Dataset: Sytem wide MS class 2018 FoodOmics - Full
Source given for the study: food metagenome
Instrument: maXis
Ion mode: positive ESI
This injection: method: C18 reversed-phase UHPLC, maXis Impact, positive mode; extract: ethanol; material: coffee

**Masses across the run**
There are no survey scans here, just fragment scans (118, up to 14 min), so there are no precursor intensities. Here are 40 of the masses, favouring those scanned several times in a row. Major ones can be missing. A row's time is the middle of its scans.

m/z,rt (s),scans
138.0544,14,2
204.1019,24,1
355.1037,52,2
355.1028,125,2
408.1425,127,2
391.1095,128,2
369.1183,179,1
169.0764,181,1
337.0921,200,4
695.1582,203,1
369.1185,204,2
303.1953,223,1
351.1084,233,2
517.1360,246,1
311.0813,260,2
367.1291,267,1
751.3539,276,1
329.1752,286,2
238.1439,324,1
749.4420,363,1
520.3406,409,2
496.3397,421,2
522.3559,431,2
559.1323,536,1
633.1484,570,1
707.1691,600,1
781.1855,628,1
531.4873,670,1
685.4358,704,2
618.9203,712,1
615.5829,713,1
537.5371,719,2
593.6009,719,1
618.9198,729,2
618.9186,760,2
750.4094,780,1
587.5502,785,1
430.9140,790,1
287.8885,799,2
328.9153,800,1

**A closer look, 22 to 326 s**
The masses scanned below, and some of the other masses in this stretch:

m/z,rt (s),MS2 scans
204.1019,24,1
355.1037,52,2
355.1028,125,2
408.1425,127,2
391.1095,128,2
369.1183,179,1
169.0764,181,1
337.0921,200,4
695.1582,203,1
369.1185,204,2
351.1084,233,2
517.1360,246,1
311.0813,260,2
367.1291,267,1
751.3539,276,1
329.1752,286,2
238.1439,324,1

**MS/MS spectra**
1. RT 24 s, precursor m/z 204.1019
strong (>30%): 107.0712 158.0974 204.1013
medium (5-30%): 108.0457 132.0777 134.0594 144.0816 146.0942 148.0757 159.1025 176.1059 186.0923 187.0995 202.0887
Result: Ion formula C12H14NO2+; adduct and structure open. This scan alone may not settle the call.

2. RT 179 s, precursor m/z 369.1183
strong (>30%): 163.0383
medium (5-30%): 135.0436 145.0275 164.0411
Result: Likely formula C17H20O9 ([M+H]+, ion C17H21O9+). (p = 0.99).
Peaks:
  163.0383 = C9H7O3+
  145.0275 = C9H5O2+
  135.0436 = C8H7O2+

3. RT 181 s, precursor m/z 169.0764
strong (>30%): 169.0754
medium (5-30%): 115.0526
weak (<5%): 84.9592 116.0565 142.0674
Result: [M+H]+ of C11H8N2; best candidate, uncertain: Norharman, c1ccc2c(c1)[nH]c1cnccc12. (p = 0.53).
Candidates for C11H8N2 [M+H]+, with the chance of each:
  53% Norharman, c1ccc2c(c1)[nH]c1cnccc12
  4% 5-Carboline, c1ccc2c(c1)[nH]c1ccncc12
  43% none of these
Peaks:
  169.0754 = precursor
  115.0526 = C9H7+ (loss of C2H2N2)

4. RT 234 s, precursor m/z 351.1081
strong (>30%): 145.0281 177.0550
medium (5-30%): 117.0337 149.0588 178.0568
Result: Ion formula C17H19O8+; adduct and structure open. (p = 1.00). Class: Cinnamic acids and derivatives.
Peaks:
  177.0550 = C10H9O3+
  149.0588 = C9H9O2+
  145.0281 = C9H5O2+
  117.0337 = C8H5O+

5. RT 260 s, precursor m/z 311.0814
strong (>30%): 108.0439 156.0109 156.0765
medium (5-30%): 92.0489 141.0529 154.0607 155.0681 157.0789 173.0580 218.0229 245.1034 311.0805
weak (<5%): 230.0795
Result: [M+H]+ of C12H14N4O4S, probably Sulfadimethoxine, COc1cc(NS(=O)(=O)c2ccc(N)cc2)nc(OC)n1. (p = 0.79). Class: Benzene and substituted derivatives.
Candidates for C12H14N4O4S [M+H]+, with the chance of each:
  79% Sulfadimethoxine, COc1cc(NS(=O)(=O)c2ccc(N)cc2)nc(OC)n1
  9% sulphamoprine, COc1cc(OC)nc(NS(=O)(=O)c2ccc(N)cc2)n1
  5% Sulfadoxine, COc1ncnc(NS(=O)(=O)c2ccc(N)cc2)c1OC
  7% none of these
Peaks:
  311.0805 = precursor
  245.1034 = C12H13N4O2+ (loss of H2O2S)
  218.0229 = C6H8N3O4S+ from *S(=O)(=O)Nc1cc(OC)nc(OC)n1
  156.0765 = C6H10N3O2+ from *Nc1cc(OC)nc(OC)n1
  156.0109 = C6H6NO2S+ from *S(=O)(=O)c1ccc(N)cc1
  154.0607 = C6H8N3O2+ from *Nc1cc(OC)nc(OC)n1
  108.0439 = C6H6NO+
  92.0489 = C6H6N+ from *c1ccc(N)cc1

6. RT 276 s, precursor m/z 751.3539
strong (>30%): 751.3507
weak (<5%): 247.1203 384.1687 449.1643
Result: Ion formula probably C36H56NaO15+. This scan alone may not settle the call. (p = 0.74)

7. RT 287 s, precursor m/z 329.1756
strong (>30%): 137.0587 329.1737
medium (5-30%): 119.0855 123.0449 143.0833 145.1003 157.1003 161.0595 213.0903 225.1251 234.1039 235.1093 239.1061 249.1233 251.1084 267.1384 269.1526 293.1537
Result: Likely formula C20H24O4 ([M+H]+, ion C20H25O4+). (p = 0.71).
Peaks:
  329.1737 = precursor
  293.1537 = C20H21O2+ (loss of 2 H2O)
  269.1526 = C18H21O2+ (loss of C2H4O2)
  267.1384 = C18H19O2+ (loss of C2H6O2)
  239.1061 = C16H15O2+ (loss of C4H10O2)
  235.1093 = C17H15O+
  234.1039 = C17H14O+•
  225.1251 = C16H17O+
  213.0903 = C14H13O2+
  161.0595 = C10H9O2+
  157.1003 = C12H13+
  145.1003 = C11H13+
  137.0587 = C8H9O2+
  119.0855 = C9H11+

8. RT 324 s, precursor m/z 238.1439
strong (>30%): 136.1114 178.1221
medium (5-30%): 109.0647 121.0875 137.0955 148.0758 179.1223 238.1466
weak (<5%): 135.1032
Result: Likely formula C13H19NO3 ([M+H]+, ion C13H20NO3+). (p = 0.85).
Peaks:
  178.1221 = C11H16NO+ (loss of C2H4O2)
  148.0758 = C9H10NO+ (loss of C4H10O2)
  137.0955 = C9H13O+
  136.1114 = C9H14N+
  109.0647 = C7H9O+

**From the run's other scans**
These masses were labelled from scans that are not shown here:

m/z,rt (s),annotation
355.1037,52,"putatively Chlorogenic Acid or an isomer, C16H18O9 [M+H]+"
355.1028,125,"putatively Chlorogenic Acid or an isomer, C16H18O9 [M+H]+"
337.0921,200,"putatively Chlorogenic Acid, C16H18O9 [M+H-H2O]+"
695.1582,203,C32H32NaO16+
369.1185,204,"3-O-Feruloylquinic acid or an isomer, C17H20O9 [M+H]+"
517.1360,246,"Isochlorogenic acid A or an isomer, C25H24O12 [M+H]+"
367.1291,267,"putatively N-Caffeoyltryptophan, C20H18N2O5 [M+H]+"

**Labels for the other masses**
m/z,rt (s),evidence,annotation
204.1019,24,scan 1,probably C12H14NO2+
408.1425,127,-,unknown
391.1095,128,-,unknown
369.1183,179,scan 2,probably C17H20O9 [M+H]+
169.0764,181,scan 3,"tentatively Norharman, C11H8N2 [M+H]+"
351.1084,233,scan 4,C17H19O8+
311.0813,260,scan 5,"likely Sulfadimethoxine, C12H14N4O4S [M+H]+, often an added standard"
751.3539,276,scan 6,tentatively C36H56NaO15+
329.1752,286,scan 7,probably C20H24O4 [M+H]+
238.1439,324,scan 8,probably C13H19NO3 [M+H]+